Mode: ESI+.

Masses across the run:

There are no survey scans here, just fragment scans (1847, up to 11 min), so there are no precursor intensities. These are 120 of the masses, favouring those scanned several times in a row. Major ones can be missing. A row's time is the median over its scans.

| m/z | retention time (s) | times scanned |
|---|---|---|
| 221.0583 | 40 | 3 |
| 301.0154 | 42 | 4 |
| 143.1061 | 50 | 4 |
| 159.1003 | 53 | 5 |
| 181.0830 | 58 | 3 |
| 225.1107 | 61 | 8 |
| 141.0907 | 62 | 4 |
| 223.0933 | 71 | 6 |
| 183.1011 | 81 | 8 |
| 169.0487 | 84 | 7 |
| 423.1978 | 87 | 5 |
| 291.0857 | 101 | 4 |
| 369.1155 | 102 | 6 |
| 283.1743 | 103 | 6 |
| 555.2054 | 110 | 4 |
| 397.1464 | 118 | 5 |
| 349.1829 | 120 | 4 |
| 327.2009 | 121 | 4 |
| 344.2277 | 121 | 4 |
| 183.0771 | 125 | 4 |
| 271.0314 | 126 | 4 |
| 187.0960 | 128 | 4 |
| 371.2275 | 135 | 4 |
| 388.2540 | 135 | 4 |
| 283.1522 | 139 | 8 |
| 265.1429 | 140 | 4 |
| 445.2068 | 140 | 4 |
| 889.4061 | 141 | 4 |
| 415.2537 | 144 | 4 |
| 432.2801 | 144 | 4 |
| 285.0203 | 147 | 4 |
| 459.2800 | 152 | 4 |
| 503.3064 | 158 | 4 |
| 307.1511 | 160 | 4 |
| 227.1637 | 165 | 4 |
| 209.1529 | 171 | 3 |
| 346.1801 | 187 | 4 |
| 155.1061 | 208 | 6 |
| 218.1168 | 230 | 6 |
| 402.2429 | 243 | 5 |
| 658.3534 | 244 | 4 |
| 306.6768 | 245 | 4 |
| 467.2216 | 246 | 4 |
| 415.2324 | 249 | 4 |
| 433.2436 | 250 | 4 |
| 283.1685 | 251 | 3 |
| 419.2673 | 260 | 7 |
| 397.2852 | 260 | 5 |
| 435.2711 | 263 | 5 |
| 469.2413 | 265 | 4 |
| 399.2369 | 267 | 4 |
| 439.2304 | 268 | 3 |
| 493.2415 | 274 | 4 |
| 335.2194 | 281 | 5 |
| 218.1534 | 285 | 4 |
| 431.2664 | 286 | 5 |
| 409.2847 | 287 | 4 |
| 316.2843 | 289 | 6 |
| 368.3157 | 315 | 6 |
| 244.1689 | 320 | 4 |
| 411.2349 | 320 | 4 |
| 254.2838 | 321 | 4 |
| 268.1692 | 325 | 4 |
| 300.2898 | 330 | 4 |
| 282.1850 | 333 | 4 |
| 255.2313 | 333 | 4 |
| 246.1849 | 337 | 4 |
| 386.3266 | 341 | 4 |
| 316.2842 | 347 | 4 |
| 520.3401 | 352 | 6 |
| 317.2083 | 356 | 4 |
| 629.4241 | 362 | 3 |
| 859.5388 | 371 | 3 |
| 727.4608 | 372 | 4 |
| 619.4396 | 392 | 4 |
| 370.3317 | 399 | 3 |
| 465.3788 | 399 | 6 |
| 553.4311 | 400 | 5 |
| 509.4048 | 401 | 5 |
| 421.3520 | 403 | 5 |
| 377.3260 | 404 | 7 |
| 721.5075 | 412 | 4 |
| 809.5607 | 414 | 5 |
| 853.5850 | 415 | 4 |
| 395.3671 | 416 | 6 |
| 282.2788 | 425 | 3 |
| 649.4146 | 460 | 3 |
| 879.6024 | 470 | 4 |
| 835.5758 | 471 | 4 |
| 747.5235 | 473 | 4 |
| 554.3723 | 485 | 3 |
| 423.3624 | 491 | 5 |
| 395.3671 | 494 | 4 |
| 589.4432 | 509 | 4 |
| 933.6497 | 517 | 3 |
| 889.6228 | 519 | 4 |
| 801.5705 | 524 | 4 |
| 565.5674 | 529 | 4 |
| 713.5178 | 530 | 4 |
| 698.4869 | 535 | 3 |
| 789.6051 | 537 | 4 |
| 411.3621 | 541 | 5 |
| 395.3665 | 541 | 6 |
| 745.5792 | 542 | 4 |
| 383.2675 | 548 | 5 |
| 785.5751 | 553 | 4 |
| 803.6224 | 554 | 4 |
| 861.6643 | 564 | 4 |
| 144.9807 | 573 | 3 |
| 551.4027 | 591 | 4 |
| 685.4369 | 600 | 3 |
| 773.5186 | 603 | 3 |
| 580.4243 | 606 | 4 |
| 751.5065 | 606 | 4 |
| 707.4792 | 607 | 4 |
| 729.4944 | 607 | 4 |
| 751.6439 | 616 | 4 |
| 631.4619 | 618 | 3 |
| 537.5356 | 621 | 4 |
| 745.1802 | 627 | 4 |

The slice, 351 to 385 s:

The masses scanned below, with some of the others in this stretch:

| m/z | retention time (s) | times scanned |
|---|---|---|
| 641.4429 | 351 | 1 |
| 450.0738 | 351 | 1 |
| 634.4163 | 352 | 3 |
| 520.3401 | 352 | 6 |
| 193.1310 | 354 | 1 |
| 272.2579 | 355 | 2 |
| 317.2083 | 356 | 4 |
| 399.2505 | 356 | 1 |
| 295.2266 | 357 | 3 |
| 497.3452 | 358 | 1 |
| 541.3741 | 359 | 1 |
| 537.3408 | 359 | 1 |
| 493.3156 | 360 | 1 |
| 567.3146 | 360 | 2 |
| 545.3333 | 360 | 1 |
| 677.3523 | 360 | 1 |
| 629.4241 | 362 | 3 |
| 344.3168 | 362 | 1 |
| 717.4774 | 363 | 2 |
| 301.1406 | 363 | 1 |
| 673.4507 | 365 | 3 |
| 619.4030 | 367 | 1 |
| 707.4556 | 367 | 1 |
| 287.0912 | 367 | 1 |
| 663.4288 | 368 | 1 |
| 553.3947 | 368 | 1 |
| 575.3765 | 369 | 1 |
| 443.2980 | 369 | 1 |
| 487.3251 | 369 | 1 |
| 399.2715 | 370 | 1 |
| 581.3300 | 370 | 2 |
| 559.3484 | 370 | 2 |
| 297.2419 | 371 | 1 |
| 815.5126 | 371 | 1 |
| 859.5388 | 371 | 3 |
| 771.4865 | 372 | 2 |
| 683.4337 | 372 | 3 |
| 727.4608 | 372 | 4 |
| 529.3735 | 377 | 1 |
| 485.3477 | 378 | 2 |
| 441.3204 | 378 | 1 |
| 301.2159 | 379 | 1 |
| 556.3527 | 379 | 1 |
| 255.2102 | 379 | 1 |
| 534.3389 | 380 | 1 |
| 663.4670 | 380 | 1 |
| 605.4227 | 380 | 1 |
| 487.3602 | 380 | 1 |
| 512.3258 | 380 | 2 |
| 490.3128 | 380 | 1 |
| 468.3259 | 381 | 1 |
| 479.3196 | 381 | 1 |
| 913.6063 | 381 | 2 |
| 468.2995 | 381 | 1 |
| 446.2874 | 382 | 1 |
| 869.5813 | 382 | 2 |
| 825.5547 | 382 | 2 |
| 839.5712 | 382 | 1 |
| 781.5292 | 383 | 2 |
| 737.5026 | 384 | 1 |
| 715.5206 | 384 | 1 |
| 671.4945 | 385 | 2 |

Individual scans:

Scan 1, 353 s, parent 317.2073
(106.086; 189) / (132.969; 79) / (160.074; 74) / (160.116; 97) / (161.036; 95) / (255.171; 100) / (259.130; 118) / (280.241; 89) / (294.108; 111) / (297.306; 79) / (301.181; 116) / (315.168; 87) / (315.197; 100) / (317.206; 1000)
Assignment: Ion formula probably C18H30NaO3+. A better scan would help confirm this.

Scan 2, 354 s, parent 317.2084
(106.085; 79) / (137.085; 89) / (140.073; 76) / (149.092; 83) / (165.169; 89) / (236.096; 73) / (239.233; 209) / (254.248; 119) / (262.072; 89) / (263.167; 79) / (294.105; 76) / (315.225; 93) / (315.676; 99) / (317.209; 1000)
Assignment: Ion formula probably C18H30NaO3+. A better scan would help confirm this.

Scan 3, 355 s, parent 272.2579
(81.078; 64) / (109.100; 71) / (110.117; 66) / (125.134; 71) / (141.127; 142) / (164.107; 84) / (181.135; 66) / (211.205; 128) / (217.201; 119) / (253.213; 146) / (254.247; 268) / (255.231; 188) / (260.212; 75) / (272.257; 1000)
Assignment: Likely formula C16H33NO2 ([M+H]+, ion C16H34NO2+).

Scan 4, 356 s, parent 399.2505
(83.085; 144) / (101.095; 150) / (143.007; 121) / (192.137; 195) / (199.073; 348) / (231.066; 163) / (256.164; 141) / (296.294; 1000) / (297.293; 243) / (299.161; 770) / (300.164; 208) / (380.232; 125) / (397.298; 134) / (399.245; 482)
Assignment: Ion formula probably C18H40O7P+.

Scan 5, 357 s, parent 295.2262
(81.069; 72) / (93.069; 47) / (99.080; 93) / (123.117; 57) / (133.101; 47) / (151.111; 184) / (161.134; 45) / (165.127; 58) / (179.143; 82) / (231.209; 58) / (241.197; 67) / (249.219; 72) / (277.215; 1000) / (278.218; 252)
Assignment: Likely formula C18H30O3 ([M+H]+, ion C18H31O3+). A better scan would help confirm this. Confidence 0.84.
Peaks:
  81.069 = C6H9+
  93.069 = C7H9+
  99.080 = C6H11O+ (loss of C12H20O2)
  123.117 = C9H15+ (loss of C9H16O3)
  133.101 = C10H13+ (loss of C8H18O3)
  151.111 = C10H15O+ (loss of C8H16O2)
  165.127 = C11H17O+ (loss of C7H14O2)
  179.143 = C12H19O+ (loss of C6H12O2)
  231.209 = C17H27+ (loss of CH2O2 + H2O)
  249.219 = C17H29O+ (loss of CH2O2)
  277.215 = C18H29O2+ (loss of H2O)
Possible structures for C18H30O3 [M+H]+ (probability):
  8-(5-hexylfuran-2-yl)octanoic acid, CCCCCCc1ccc(CCCCCCCC(=O)O)o1 0.42
  OPC-8, CCC=CCC1C(=O)CCC1CCCCCCCC(=O)O 0.05
  something else 0.53

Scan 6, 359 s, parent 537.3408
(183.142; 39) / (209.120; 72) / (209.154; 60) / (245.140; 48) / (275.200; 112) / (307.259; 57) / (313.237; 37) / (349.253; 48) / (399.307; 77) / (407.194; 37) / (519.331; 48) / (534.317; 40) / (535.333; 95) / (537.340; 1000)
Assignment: Ion formula probably C30H49O8+. A better scan would help confirm this.

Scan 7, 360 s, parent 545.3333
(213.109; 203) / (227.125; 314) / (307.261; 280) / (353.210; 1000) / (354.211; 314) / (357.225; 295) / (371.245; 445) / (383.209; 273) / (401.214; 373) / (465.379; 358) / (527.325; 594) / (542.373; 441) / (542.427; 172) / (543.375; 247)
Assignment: Ion formula probably C28H49O10+. A better scan would help confirm this. Much of the strong signal is not assigned to this ion.

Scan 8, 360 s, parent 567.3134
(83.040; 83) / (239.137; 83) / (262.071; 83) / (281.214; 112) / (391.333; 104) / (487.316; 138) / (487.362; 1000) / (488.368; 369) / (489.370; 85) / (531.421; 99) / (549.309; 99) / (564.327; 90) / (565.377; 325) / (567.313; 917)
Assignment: Ion formula probably C28H48NaO10+. This ion alone may not settle the call. Much of the strong signal is not assigned to this ion.

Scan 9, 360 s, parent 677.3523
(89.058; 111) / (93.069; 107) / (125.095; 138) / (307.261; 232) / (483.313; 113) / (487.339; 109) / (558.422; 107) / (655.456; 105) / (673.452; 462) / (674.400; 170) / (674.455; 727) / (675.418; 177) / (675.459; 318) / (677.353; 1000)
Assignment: Small ions: 125.095 C8H13O+, 93.069 C7H9+.

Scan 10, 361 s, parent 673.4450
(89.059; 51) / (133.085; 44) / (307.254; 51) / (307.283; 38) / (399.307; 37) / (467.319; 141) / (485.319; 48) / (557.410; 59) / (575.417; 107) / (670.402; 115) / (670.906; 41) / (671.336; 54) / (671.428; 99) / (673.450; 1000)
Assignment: Small ions: 133.085 C6H13O3+, 89.059 C4H9O2+.

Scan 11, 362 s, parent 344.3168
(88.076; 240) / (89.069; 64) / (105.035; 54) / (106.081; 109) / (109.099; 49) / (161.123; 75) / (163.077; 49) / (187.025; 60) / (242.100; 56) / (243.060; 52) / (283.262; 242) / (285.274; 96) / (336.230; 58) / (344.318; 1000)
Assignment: Small ions: 88.076 C4H10NO+.

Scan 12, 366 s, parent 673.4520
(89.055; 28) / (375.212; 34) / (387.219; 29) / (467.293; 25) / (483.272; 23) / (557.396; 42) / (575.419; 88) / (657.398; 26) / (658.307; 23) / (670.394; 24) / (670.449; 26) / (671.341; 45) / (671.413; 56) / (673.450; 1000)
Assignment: Unknown.

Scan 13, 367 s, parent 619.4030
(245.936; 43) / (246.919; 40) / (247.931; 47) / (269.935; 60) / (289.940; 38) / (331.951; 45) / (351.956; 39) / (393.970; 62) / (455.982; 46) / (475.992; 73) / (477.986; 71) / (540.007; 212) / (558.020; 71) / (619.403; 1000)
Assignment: Ion formula probably C30H60NaO11+. A better scan would help confirm this.

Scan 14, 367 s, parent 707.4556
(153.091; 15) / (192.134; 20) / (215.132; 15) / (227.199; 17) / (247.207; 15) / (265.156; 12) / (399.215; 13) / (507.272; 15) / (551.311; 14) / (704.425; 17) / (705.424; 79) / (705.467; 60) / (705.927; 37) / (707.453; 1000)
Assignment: Ion formula probably C34H68NaO13+. A better scan would help confirm this.

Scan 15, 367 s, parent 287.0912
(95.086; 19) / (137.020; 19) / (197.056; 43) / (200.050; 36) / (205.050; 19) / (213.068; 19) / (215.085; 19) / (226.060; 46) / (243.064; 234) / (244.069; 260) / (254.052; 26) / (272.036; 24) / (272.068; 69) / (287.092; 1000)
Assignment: The ion is C16H15O5+.

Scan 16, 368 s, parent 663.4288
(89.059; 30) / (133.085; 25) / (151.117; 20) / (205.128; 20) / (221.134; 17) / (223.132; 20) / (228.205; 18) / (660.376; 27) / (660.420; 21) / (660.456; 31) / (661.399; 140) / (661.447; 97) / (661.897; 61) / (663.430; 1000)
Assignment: Ion formula probably C32H64NaO12+. This ion alone may not settle the call.

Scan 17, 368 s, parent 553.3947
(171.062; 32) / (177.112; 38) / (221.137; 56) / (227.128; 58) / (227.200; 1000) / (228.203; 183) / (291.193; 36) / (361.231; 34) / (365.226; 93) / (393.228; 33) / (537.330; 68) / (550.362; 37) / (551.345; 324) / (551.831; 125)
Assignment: Ion formula probably C28H57O10+. Confidence 0.58.
Peaks:
  221.137 = C10H21O5+
  227.200 = C14H27O2+
Possible structures for C28H56O10 [M+H]+ (probability):
  CCCCCCCCCCCC(=O)OCCOCCOCCOCCOCCOCCOCCOCCO 0.38
  something else 0.62

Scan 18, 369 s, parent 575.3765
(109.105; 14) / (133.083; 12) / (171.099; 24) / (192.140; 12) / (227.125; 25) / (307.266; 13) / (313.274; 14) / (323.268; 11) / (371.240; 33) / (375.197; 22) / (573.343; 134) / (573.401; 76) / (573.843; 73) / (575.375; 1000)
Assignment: Ion formula probably C28H56NaO10+. A better scan would help confirm this.

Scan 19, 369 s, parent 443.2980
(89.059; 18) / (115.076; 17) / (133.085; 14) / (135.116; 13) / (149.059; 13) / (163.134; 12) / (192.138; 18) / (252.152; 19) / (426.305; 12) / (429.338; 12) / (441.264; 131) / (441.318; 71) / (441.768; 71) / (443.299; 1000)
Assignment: Small ions: 135.116 C10H15+, 133.085 C6H13O3+, 89.059 C4H9O2+.

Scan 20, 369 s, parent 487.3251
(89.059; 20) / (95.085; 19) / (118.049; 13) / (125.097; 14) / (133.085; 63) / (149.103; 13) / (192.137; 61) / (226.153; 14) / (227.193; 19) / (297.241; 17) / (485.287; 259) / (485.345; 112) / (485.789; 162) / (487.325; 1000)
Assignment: Ion formula probably C24H48NaO8+. This ion alone may not settle the call.

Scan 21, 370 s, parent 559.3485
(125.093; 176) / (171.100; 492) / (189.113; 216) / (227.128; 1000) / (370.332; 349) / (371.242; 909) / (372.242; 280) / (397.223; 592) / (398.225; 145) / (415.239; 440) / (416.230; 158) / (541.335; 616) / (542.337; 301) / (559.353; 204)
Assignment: Ion formula probably C29H51O10+.
Peaks:
  171.100 = C9H15O3+
  227.128 = C12H19O4+
  371.242 = C20H35O6+ (loss of C9H16O4)
  541.335 = C29H49O9+ (loss of H2O)

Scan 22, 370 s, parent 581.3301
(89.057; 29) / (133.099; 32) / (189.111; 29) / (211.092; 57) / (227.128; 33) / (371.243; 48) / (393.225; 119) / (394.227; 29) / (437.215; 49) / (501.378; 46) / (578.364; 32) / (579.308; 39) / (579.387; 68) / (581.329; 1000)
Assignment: The ion is C29H50NaO10+. A better scan would help confirm this.

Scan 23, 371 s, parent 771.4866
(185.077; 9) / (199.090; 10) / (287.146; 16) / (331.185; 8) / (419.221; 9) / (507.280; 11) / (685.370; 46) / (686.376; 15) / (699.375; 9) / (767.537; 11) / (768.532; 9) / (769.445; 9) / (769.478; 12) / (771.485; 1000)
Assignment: Ion formula probably C41H71O13+. A better scan would help confirm this.

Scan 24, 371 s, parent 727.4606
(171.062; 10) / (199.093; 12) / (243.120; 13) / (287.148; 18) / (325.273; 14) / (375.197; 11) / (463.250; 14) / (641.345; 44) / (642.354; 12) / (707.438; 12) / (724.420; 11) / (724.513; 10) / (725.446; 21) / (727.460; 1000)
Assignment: Ion formula probably C39H67O12+. A better scan would help confirm this.

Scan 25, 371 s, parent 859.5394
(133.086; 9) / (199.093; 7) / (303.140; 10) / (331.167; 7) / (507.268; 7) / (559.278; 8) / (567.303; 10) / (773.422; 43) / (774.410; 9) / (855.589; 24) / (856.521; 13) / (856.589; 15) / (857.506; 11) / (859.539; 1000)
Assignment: Ion formula probably C43H80NaO15+. A better scan would help confirm this.

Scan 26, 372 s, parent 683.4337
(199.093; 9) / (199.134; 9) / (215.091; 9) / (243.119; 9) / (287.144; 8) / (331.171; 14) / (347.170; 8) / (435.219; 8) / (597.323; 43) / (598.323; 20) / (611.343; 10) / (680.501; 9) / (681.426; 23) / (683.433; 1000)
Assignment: Likely formula C37H62O11 ([M+H]+, ion C37H63O11+).

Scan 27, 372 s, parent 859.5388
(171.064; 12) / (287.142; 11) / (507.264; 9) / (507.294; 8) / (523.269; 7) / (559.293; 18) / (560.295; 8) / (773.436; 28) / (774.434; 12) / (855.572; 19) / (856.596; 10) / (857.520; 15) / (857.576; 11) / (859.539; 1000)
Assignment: Ion formula probably C43H80NaO15+. A better scan would help confirm this.

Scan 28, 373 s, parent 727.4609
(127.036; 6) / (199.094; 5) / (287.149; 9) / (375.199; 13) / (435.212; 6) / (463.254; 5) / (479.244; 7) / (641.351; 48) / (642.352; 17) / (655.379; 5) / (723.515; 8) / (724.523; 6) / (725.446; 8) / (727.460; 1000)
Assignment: Ion formula probably C39H67O12+. A better scan would help confirm this.

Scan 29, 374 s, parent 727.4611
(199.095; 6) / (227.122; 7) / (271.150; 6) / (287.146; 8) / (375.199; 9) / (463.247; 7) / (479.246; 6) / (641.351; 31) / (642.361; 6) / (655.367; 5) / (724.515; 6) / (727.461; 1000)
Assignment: Ion formula probably C39H67O12+. A better scan would help confirm this. Confidence 0.84.
Peaks:
  199.095 = C10H15O4+
  375.199 = C18H31O8+
  479.246 = C22H39O11+
  641.351 = C33H53O12+ (loss of C6H14)
  642.361 = C33H54O12+•
  655.367 = C34H55O12+ (loss of C5H12)
  727.461 = C39H67O12+ precursor

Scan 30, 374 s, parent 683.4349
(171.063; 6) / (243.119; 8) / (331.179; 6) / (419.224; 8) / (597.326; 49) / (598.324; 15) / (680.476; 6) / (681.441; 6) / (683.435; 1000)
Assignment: [M+H]+ of C37H62O11; best candidate, uncertain: Dereplicator Identification - 26-deoxylaidlomycin, CCC(=O)OC(C(C)C(=O)O)C(C)C1OC2(CCC(C)(C3CCC(C)(C4OC(C5OC(C)(O)C(C)CC5C)CC4C)O3)O2)CC(O)C1C. A better scan would help confirm this. Confidence 0.63.
Peaks:
  419.224 = C20H35O9+
  597.326 = C31H49O11+ (loss of C6H14)
  683.435 = C37H63O11+ precursor
Possible structures for C37H62O11 [M+H]+ (probability):
  Dereplicator Identification - 26-deoxylaidlomycin, CCC(=O)OC(C(C)C(=O)O)C(C)C1OC2(CCC(C)(C3CCC(C)(C4OC(C5OC(C)(O)C(C)CC5C)CC4C)O3)O2)CC(O)C1C 0.63
  something else 0.37

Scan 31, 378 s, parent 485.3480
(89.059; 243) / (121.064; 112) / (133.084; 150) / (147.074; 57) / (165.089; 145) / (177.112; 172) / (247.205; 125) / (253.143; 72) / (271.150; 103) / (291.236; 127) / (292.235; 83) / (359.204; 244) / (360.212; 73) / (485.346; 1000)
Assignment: The ion is C27H49O7+. A better scan would help confirm this.

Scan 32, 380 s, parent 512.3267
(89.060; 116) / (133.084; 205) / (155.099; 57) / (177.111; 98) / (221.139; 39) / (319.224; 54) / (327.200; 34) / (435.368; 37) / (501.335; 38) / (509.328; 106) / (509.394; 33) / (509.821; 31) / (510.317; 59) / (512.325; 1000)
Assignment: Small ions: 89.060 C4H9O2+.

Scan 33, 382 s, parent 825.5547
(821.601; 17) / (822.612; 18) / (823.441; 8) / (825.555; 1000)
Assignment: Ion formula probably C40H82NaO15+. This ion alone may not settle the call.

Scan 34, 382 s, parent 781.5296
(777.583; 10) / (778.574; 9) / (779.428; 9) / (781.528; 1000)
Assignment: Ion formula probably C38H78NaO14+. This ion alone may not settle the call.

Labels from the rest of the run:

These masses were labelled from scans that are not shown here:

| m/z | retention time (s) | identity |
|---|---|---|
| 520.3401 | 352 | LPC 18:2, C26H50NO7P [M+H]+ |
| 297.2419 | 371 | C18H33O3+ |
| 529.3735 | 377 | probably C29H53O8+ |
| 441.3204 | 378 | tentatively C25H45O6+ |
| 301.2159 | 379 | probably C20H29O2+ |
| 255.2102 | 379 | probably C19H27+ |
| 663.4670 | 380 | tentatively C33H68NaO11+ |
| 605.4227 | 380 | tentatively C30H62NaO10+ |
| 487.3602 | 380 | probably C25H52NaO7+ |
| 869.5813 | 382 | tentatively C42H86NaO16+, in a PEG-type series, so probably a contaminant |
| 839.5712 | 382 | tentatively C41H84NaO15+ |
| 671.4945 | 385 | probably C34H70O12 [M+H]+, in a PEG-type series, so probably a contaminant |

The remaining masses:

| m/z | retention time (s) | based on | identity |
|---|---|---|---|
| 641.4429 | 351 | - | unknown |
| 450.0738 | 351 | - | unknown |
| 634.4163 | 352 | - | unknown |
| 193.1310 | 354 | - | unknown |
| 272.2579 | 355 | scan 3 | probably C16H33NO2 [M+H]+ |
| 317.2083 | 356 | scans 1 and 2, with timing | probably [M+Na]+ of the molecule that gives 295.2266 (C18H30O3) |
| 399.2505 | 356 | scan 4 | tentatively C18H40O7P+ |
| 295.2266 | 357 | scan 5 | probably C18H30O3 [M+H]+ |
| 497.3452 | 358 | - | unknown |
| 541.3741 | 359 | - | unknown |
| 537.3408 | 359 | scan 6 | tentatively C30H49O8+ |
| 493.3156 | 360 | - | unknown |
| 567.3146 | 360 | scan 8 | tentatively C28H48NaO10+ (the spectrum may be mixed) |
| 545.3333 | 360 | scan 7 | tentatively C28H49O10+ (the spectrum may be mixed) |
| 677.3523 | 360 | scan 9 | unknown |
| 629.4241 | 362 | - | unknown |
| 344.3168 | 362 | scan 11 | unknown |
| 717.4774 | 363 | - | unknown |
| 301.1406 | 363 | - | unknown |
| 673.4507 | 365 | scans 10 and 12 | unknown |
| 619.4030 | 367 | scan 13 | tentatively C30H60NaO11+ |
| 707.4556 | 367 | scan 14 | tentatively C34H68NaO13+ |
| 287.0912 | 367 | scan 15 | probably C16H15O5+ |
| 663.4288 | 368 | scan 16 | tentatively C32H64NaO12+ |
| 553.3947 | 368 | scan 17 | tentatively C28H57O10+ |
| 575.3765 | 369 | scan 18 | tentatively C28H56NaO10+ |
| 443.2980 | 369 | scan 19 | unknown |
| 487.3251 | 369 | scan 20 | tentatively C24H48NaO8+ |
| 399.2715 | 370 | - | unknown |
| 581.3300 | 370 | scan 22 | probably C29H50NaO10+ |
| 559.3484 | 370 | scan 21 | tentatively C29H51O10+ |
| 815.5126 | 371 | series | likely a PEG-type polymer or detergent, in a series 44.026 Da apart in neutral mass |
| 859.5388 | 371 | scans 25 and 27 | tentatively C43H80NaO15+, in a PEG-type series, so probably a contaminant |
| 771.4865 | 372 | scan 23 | tentatively C41H71O13+, in a PEG-type series, so probably a contaminant |
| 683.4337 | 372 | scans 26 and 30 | tentatively Dereplicator Identification - 26-deoxylaidlomycin, C37H62O11 [M+H]+, though it lies in a PEG-type series |
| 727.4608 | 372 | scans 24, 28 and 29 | tentatively C39H67O12+, in a PEG-type series, so probably a contaminant |
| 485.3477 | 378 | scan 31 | probably C27H49O7+ |
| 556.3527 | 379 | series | likely a PEG-type polymer or detergent, in a series 44.026 Da apart in neutral mass |
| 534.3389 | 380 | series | likely a PEG-type polymer or detergent, in a series 44.026 Da apart in neutral mass |
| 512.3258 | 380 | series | likely a PEG-type polymer or detergent, in a series 44.026 Da apart in neutral mass |
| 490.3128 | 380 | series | likely a PEG-type polymer or detergent, in a series 44.026 Da apart in neutral mass |
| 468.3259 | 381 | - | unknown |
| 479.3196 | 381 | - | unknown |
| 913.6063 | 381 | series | likely a PEG-type polymer or detergent, in a series 44.026 Da apart in neutral mass |
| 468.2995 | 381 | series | likely a PEG-type polymer or detergent, in a series 44.026 Da apart in neutral mass |
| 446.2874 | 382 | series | likely a PEG-type polymer or detergent, in a series 44.026 Da apart in neutral mass |
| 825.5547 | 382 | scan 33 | tentatively C40H82NaO15+, in a PEG-type series, so probably a contaminant |
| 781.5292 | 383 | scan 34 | tentatively C38H78NaO14+, in a PEG-type series, so probably a contaminant |
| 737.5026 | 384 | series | likely a PEG-type polymer or detergent, in a series 44.026 Da apart in neutral mass |
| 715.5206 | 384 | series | likely a PEG-type polymer or detergent, in a series 44.026 Da apart in neutral mass |

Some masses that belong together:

- At 357 s, 2 masses probably come from one molecule, C18H30O3: 295.2266 [M+H]+ and 317.2083 [M+Na]+.